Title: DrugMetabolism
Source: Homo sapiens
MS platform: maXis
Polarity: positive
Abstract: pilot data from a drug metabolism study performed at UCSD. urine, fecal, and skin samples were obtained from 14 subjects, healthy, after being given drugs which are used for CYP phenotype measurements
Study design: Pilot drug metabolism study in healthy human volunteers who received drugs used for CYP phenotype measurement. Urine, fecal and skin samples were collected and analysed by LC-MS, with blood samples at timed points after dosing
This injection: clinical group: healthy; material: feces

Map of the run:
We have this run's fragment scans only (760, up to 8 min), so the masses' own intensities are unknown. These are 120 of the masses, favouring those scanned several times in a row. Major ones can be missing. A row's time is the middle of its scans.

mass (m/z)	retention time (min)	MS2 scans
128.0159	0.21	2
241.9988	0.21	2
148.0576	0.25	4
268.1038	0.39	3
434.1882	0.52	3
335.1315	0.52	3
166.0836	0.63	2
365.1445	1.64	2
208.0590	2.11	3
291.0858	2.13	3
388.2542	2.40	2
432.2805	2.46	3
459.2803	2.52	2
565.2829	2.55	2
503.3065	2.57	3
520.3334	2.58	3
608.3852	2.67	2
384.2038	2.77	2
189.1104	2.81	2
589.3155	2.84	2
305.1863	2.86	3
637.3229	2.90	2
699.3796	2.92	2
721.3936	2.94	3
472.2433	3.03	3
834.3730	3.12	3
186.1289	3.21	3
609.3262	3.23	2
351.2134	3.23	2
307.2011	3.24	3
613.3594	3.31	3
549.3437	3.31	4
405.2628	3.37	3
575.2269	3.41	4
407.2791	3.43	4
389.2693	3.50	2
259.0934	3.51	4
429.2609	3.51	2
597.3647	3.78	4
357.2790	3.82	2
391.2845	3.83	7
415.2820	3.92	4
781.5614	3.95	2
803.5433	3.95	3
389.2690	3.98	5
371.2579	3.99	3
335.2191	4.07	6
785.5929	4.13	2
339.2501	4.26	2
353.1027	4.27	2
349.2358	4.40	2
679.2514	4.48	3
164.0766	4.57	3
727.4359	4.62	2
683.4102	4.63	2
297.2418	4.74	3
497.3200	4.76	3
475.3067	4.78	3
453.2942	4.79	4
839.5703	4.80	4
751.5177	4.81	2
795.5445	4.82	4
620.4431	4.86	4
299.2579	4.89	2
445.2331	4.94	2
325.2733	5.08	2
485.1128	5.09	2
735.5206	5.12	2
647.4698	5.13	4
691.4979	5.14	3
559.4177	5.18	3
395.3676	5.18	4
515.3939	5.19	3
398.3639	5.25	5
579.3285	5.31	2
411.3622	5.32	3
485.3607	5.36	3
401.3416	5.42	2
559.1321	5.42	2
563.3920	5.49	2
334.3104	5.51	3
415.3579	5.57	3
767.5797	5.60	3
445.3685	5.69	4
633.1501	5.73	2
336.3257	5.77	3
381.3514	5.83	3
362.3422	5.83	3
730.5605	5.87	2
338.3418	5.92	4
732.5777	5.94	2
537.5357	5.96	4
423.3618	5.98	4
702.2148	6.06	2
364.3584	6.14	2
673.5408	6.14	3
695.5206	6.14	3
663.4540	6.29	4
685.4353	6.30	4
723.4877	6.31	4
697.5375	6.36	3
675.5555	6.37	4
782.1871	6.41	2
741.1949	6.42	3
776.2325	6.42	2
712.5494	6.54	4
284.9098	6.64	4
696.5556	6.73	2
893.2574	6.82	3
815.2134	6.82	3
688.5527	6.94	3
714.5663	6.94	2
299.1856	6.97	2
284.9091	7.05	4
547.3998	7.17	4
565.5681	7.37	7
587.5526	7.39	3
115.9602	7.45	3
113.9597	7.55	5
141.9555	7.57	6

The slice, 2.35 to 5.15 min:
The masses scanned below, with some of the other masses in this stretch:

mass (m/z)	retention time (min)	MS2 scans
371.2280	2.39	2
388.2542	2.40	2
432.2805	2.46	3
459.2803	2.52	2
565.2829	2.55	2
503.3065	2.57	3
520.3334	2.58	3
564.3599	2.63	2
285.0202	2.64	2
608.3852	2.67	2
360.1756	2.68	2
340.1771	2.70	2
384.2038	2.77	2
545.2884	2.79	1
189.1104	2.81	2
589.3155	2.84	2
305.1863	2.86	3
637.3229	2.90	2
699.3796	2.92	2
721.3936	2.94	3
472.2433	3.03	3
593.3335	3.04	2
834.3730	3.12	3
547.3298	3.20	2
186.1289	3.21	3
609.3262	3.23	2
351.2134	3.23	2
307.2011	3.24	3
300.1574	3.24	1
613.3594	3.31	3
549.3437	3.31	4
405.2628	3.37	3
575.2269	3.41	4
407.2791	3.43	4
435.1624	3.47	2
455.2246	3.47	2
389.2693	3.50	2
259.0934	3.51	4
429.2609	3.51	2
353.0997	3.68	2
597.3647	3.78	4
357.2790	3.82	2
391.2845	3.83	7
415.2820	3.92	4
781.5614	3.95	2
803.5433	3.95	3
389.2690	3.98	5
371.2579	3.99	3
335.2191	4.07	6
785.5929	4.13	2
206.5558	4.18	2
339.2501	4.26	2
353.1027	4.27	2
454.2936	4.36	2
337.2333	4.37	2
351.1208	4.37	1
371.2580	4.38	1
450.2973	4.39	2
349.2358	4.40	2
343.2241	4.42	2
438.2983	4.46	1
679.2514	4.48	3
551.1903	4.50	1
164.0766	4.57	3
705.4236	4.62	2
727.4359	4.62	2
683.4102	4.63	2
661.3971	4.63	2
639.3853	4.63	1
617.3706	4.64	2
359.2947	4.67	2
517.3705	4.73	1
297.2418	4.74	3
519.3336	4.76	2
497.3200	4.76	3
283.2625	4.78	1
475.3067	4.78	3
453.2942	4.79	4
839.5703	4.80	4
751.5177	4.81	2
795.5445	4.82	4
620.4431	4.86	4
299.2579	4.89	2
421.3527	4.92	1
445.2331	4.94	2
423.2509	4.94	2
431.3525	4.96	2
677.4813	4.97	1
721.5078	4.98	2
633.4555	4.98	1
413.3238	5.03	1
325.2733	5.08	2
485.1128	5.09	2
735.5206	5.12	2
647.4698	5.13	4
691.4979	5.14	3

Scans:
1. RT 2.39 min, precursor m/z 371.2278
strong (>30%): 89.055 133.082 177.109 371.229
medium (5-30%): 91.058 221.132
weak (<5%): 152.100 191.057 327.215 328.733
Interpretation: The ion is C16H35O9+. A better scan would help confirm this. Much of the strong signal is not assigned to this ion.

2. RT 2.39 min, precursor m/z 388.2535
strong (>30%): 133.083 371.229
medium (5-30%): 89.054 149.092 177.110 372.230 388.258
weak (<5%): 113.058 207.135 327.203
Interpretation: Tentative composition C16H38NO9+. Another ion of the same compound would help confirm this.
Annotated peaks:
m/z 113.058 C6H9O2+
m/z 177.110 C8H17O4+
m/z 371.229 C16H35O9+ (NH3 lost)

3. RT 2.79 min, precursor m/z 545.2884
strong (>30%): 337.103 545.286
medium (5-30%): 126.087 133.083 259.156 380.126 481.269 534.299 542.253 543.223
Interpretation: Losses from the precursor: CH2O2 + H2O to 481.269. No confident formula. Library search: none.

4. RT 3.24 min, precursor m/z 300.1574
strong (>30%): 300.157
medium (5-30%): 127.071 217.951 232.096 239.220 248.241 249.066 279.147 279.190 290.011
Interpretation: The ion is C16H23NNaO3+. Another ion of the same compound would help confirm this.

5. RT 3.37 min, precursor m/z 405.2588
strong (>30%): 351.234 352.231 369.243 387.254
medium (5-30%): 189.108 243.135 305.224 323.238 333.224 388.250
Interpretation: The ion is C24H37O5+. A better scan would help confirm this.
Annotated peaks:
m/z 243.135 C16H19O2+
m/z 305.224 C23H29+
m/z 323.238 C23H31O+
m/z 351.234 C24H31O2+ (3 H2O lost)
m/z 369.243 C24H33O3+ (2 H2O lost)
m/z 387.254 C24H35O4+ (H2O lost)

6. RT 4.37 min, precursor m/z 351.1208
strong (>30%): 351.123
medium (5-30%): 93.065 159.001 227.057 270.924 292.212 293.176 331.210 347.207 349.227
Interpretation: The ion is C19H20NaO5+. Another ion of the same compound would help confirm this.

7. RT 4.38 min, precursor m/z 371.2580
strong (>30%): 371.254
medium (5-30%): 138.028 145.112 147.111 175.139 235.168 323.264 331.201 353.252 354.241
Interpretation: Tentative composition C24H35O3+.

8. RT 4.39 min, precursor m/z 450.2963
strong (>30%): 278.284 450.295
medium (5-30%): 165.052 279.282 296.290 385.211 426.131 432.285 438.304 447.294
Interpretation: Tentative composition C22H45NO6P+. A better scan would help confirm this.

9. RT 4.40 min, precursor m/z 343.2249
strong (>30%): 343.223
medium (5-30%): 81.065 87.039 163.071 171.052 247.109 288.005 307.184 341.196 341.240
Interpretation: Tentative composition C22H31O3+. A better scan would help confirm this.

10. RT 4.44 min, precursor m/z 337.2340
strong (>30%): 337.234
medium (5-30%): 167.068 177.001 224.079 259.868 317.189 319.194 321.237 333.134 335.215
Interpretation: Tentative composition C18H34NaO4+. A better scan would help confirm this.

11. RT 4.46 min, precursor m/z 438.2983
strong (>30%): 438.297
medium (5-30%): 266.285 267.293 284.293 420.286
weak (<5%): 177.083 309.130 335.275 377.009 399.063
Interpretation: Tentatively the lipid LPE O-16:1 (C21H44NO6P, [M+H]+).
Annotated peaks:
m/z 266.285 C18H36N+
m/z 284.293 C18H38NO+
m/z 420.286 C21H43NO5P+ (H2O lost)
m/z 438.297 C21H45NO6P+ (precursor)

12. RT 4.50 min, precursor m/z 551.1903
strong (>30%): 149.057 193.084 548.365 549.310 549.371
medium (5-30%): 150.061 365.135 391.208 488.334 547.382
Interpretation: The ion is C30H31O10+. A better scan would help confirm this. Much of the strong signal is not assigned to this ion.

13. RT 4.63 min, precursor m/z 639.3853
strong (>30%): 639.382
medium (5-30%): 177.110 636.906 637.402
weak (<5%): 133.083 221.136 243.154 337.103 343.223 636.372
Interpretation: Tentative composition C36H56NaO8+.

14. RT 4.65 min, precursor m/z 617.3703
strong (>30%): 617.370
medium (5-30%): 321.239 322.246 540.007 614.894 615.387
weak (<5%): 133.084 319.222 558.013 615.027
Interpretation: Tentative composition C28H57O14+. A better scan would help confirm this.

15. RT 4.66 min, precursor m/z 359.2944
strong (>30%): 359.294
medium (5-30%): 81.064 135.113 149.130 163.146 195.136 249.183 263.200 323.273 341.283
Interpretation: Tentatively Lithocholic acid, CC(CCC(=O)O)C1CCC2C3CCC4CC(O)CCC4(C)C3CCC12C (C24H40O3, [M+H-H2O]+).
Possible structures for C24H40O3 [M+H-H2O]+ (probability):
Lithocholic acid, CC(CCC(=O)O)C1CCC2C3CCC4CC(O)CCC4(C)C3CCC12C (0.51)
CC(CCC(=O)O)C1CCC2C3CCC4(O)CCCCC4(C)C3CCC12C (0.04)
CC(CCC(=O)O)C1CCC2C3CCC4CCCC(O)C4(C)C3CCC12C (0.04)
none of these (0.41)
Annotated peaks:
m/z 163.146 C12H19+
m/z 195.136 C12H19O2+
m/z 249.183 C16H25O2+
m/z 263.200 C17H27O2+ (C7H12 lost)
m/z 323.273 C24H35+ (2 H2O lost)
m/z 341.283 C24H37O+ (H2O lost)
m/z 359.294 C24H39O2+ (precursor)

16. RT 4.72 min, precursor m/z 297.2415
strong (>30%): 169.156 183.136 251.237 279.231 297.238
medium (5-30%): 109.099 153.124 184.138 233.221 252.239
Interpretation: C18H33O3+; most likely C18H32O3 as [M+H]+. No structure assigned.
Annotated peaks:
m/z 183.136 C11H19O2+
m/z 251.237 C17H31O+ (CH2O2 lost)
m/z 279.231 C18H31O2+ (H2O lost)
m/z 297.238 C18H33O3+ (precursor)

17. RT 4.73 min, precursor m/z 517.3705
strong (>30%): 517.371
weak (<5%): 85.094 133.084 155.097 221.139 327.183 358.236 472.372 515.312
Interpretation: Tentative composition C26H54NaO8+. A better scan would help confirm this.

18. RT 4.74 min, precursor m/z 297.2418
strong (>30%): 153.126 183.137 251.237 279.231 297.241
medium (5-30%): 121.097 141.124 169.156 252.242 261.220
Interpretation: C18H33O3+; most likely C18H32O3 as [M+H]+. No structure assigned.
Annotated peaks:
m/z 153.126 C10H17O+
m/z 169.156 C11H21O+
m/z 183.137 C11H19O2+
m/z 251.237 C17H31O+ (CH2O2 lost)
m/z 261.220 C18H29O+ (2 H2O lost)
m/z 279.231 C18H31O2+ (H2O lost)
m/z 297.241 C18H33O3+ (precursor)

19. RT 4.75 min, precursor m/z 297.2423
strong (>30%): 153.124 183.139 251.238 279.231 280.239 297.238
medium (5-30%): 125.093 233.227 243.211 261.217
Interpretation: C18H33O3+; most likely C18H32O3 as [M+H]+. No structure assigned.
Annotated peaks:
m/z 183.139 C11H19O2+
m/z 233.227 C17H29+ (CH2O2 + H2O lost)
m/z 243.211 C18H27+ (3 H2O lost)
m/z 251.238 C17H31O+ (CH2O2 lost)
m/z 279.231 C18H31O2+ (H2O lost)
m/z 297.238 C18H33O3+ (precursor)

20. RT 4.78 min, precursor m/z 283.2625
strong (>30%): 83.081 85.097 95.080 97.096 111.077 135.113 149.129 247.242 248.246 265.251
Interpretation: The ion is C18H35O2+. A better scan would help confirm this. Much of the strong signal is not assigned to this ion.

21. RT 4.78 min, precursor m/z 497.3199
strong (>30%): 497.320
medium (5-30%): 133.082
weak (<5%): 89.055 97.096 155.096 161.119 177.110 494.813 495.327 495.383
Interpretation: No confident formula. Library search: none.

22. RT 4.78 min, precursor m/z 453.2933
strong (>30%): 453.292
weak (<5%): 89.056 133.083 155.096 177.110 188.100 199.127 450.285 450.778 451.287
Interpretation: No confident formula. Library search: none.

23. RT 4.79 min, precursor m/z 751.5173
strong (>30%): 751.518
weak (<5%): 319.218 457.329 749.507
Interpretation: The ion is C37H76NaO13+. Another ion of the same compound would help confirm this.

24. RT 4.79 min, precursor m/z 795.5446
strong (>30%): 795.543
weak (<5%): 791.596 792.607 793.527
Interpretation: Tentative composition C39H80NaO14+. Another ion of the same compound would help confirm this.

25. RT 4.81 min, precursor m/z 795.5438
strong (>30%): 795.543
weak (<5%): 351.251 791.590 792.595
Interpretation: Tentative composition C39H80NaO14+. Another ion of the same compound would help confirm this.

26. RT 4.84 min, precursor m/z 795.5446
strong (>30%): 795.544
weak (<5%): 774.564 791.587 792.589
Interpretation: Tentative composition C39H80NaO14+. Another ion of the same compound would help confirm this.

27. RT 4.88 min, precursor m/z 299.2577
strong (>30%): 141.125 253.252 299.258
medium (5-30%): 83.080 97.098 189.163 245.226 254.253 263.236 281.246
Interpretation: The ion is C18H35O3+. A better scan would help confirm this.

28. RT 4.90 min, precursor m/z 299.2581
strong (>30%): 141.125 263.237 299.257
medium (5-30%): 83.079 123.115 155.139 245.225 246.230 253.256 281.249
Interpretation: Tentative composition C18H35O3+.

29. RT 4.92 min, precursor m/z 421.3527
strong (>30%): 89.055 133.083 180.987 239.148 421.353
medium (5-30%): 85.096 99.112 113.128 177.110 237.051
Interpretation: C23H49O6+; most likely C23H48O6 as [M+H]+. No structure assigned. Much of the strong signal is not assigned to this ion.

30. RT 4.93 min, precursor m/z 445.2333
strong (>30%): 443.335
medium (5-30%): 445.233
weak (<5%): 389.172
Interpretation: Tentative composition C20H39NaO7P+. A better scan would help confirm this. Much of the strong signal is not assigned to this ion.

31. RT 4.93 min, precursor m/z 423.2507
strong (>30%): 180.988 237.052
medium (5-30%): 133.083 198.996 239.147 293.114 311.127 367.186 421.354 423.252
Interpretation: Likely dibutyl 2-dibutoxyphosphorylbutanedioate, CCCCOC(=O)CC(C(=O)OCCCC)P(=O)(OCCCC)OCCCC (C20H39O7P, [M+H]+).
Possible structures for C20H39O7P [M+H]+ (probability):
dibutyl 2-dibutoxyphosphorylbutanedioate, CCCCOC(=O)CC(C(=O)OCCCC)P(=O)(OCCCC)OCCCC (0.75)
none of these (0.25)
Annotated peaks:
m/z 180.988 C4H6O6P+
m/z 237.052 C8H14O6P+
m/z 293.114 C12H22O6P+
m/z 367.186 C16H32O7P+ (C4H8 lost)
m/z 423.252 C20H40O7P+ (precursor)

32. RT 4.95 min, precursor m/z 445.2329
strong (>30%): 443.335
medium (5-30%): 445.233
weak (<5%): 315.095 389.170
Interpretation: Appears at about the same time as scan 31, and the two masses fit one molecule, C20H39O7P, as [M+H]+ there and [M+Na]+ here. That would make the ion C20H39NaO7P+.

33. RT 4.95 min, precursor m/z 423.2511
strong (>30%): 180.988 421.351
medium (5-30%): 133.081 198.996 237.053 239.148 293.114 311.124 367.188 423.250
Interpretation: Likely dibutyl 2-dibutoxyphosphorylbutanedioate, CCCCOC(=O)CC(C(=O)OCCCC)P(=O)(OCCCC)OCCCC (C20H39O7P, [M+H]+).
Possible structures for C20H39O7P [M+H]+ (probability):
dibutyl 2-dibutoxyphosphorylbutanedioate, CCCCOC(=O)CC(C(=O)OCCCC)P(=O)(OCCCC)OCCCC (0.74)
none of these (0.26)
Annotated peaks:
m/z 180.988 C4H6O6P+
m/z 237.053 C8H14O6P+
m/z 293.114 C12H22O6P+
m/z 311.124 C12H24O7P+
m/z 367.188 C16H32O7P+ (C4H8 lost)
m/z 423.250 C20H40O7P+ (precursor)

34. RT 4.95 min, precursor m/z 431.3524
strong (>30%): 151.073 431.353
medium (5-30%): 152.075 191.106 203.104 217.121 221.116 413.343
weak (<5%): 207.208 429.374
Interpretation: C28H47O3+; most likely C28H46O3 as [M+H]+. No structure assigned.
Possible structures for C28H46O3 [M+H]+ (probability):
Cc1c(O)cc2c(c1C)OC(C)(C(=O)CCC(C)CCCC(C)CCCC(C)C)CC2 (in silico) (0.08)
Cc1c(O)cc2c(c1C)OC(C)(CCCC(C)CCCC(C)CCCC(C)C)CC2=O (0.04)
none of these (0.88)
Annotated peaks:
m/z 151.073 C9H11O2+
m/z 191.106 C12H15O2+
m/z 203.104 C13H15O2+
m/z 207.208 C15H27+
m/z 217.121 C14H17O2+
m/z 221.116 C13H17O3+
m/z 413.343 C28H45O2+ (H2O lost)
m/z 431.353 C28H47O3+ (precursor)

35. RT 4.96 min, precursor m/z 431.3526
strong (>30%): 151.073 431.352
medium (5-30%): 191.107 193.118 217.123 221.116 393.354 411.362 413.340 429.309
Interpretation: Tentative composition C28H47O3+.

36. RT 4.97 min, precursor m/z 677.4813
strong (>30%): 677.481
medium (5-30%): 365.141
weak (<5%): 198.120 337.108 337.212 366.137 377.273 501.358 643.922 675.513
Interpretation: The ion is C34H70NaO11+. Another ion of the same compound would help confirm this.

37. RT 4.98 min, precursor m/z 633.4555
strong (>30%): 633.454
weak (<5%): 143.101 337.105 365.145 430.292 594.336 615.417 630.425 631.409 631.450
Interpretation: Tentative composition C32H66NaO10+. Another ion of the same compound would help confirm this.

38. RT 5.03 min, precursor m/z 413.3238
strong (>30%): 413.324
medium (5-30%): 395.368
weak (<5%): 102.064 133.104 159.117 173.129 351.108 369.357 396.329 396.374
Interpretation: The ion is C22H46NaO5+. Another ion of the same compound would help confirm this.

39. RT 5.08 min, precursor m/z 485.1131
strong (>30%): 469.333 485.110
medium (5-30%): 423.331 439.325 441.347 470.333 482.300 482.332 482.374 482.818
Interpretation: Tentative composition C23H21F3N2NaO3S+. Another ion of the same compound would help confirm this.

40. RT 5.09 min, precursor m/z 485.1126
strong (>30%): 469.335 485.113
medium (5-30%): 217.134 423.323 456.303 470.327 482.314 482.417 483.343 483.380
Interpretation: Tentative composition C23H21F3N2NaO3S+. Another ion of the same compound would help confirm this.

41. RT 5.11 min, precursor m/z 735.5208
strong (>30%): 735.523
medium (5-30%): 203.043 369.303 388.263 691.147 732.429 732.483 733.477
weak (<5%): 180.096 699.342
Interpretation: Tentative composition C37H76NaO12+. Another ion of the same compound would help confirm this.

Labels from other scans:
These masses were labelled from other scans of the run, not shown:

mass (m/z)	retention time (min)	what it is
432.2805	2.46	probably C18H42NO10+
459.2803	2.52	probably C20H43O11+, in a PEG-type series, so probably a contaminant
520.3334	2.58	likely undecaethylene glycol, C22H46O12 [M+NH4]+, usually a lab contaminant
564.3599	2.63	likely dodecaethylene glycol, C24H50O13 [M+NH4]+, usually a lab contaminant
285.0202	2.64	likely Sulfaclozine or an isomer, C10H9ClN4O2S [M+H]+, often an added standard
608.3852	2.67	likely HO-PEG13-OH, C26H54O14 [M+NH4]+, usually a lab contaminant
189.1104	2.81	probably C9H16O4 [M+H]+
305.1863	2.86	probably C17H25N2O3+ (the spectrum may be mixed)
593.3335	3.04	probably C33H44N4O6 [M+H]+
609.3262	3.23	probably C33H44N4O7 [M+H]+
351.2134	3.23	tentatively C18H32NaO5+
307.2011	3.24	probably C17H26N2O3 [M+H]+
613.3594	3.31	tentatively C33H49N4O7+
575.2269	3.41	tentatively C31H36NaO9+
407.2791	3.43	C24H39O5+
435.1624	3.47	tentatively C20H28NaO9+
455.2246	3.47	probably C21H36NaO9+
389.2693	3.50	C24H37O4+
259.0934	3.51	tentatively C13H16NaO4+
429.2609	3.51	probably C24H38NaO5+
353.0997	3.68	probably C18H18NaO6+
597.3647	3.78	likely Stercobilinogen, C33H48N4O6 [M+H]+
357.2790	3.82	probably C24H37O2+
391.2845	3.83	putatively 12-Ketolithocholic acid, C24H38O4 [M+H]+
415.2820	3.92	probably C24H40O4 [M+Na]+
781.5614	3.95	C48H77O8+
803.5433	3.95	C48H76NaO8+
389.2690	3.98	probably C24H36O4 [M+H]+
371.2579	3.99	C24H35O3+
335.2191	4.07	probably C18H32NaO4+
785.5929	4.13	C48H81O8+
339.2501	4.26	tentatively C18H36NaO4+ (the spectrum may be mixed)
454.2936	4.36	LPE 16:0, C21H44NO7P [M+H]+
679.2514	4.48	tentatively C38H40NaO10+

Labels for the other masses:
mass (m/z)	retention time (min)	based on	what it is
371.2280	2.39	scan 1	probably C16H35O9+ (the spectrum may be mixed), in a PEG-type series, so probably a contaminant
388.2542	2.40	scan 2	tentatively C16H38NO9+
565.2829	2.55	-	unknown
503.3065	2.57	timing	probably [M+H]+ of the molecule that gives 520.3334 (likely undecaethylene glycol), usually a lab contaminant
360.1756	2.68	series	probably a PEG-type polymer or detergent, one of a series with steps of C2H4O
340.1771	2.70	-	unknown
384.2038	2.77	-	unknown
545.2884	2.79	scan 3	unknown
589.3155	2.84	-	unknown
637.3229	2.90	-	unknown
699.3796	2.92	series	probably a PEG-type polymer or detergent, one of a series with steps of C2H4O
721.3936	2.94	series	probably a PEG-type polymer or detergent, one of a series with steps of C2H4O
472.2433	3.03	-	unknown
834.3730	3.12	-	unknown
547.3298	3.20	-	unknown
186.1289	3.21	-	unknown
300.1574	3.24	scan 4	probably C16H23NNaO3+
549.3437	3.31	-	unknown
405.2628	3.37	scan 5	probably C24H37O5+
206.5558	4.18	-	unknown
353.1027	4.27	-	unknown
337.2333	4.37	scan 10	tentatively C18H34NaO4+
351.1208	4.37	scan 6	probably C19H20NaO5+
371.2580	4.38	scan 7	tentatively C24H35O3+
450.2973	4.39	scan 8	tentatively C22H45NO6P+
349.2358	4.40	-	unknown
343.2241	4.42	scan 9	tentatively C22H31O3+
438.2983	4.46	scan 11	tentatively LPE O-16:1, C21H44NO6P [M+H]+
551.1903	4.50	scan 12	probably C30H31O10+ (the spectrum may be mixed)
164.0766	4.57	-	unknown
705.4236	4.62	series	probably a PEG-type polymer or detergent, one of a series with steps of C2H4O
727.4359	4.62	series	probably a PEG-type polymer or detergent, one of a series with steps of C2H4O
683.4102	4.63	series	probably a PEG-type polymer or detergent, one of a series with steps of C2H4O
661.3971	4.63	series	probably a PEG-type polymer or detergent, one of a series with steps of C2H4O
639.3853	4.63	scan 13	tentatively C36H56NaO8+, in a PEG-type series, so probably a contaminant
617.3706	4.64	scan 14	tentatively C28H57O14+, in a PEG-type series, so probably a contaminant
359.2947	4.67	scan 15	tentatively Lithocholic acid, C24H40O3 [M+H-H2O]+
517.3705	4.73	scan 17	tentatively C26H54NaO8+
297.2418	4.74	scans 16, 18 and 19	probably C18H32O3 [M+H]+
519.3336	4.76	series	probably a PEG-type polymer or detergent, one of a series with steps of C2H4O
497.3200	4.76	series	probably a PEG-type polymer or detergent, one of a series with steps of C2H4O
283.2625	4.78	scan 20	probably C18H35O2+ (the spectrum may be mixed)
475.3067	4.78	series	probably a PEG-type polymer or detergent, one of a series with steps of C2H4O
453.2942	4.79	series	probably a PEG-type polymer or detergent, one of a series with steps of C2H4O
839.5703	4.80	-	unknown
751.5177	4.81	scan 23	probably C37H76NaO13+
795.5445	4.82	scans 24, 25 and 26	tentatively C39H80NaO14+
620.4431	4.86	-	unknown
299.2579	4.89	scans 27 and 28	probably C18H35O3+
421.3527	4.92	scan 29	probably C23H48O6 [M+H]+ (the spectrum may be mixed)
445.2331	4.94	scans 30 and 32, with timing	probably [M+Na]+ of the molecule that gives 423.2509 (likely dibutyl 2-dibutoxyphosphorylbutanedioate), usually a lab contaminant
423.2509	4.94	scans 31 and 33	likely dibutyl 2-dibutoxyphosphorylbutanedioate, C20H39O7P [M+H]+, usually a lab contaminant
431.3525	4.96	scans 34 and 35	probably C28H46O3 [M+H]+
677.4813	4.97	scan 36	probably C34H70NaO11+
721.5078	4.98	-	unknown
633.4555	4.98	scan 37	tentatively C32H66NaO10+
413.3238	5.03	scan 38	probably C22H46NaO5+
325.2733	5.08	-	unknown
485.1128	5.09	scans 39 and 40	tentatively C23H21F3N2NaO3S+
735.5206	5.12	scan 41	tentatively C37H76NaO12+
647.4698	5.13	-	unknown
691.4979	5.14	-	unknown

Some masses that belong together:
- At 2.58 min, 2 masses probably come from one molecule, likely undecaethylene glycol (C22H46O12), usually a lab contaminant: 520.3334 [M+NH4]+ and 503.3065 [M+H]+.
- At 4.94 min, 2 masses probably come from one molecule, likely dibutyl 2-dibutoxyphosphorylbutanedioate (C20H39O7P), usually a lab contaminant: 423.2509 [M+H]+ and 445.2331 [M+Na]+.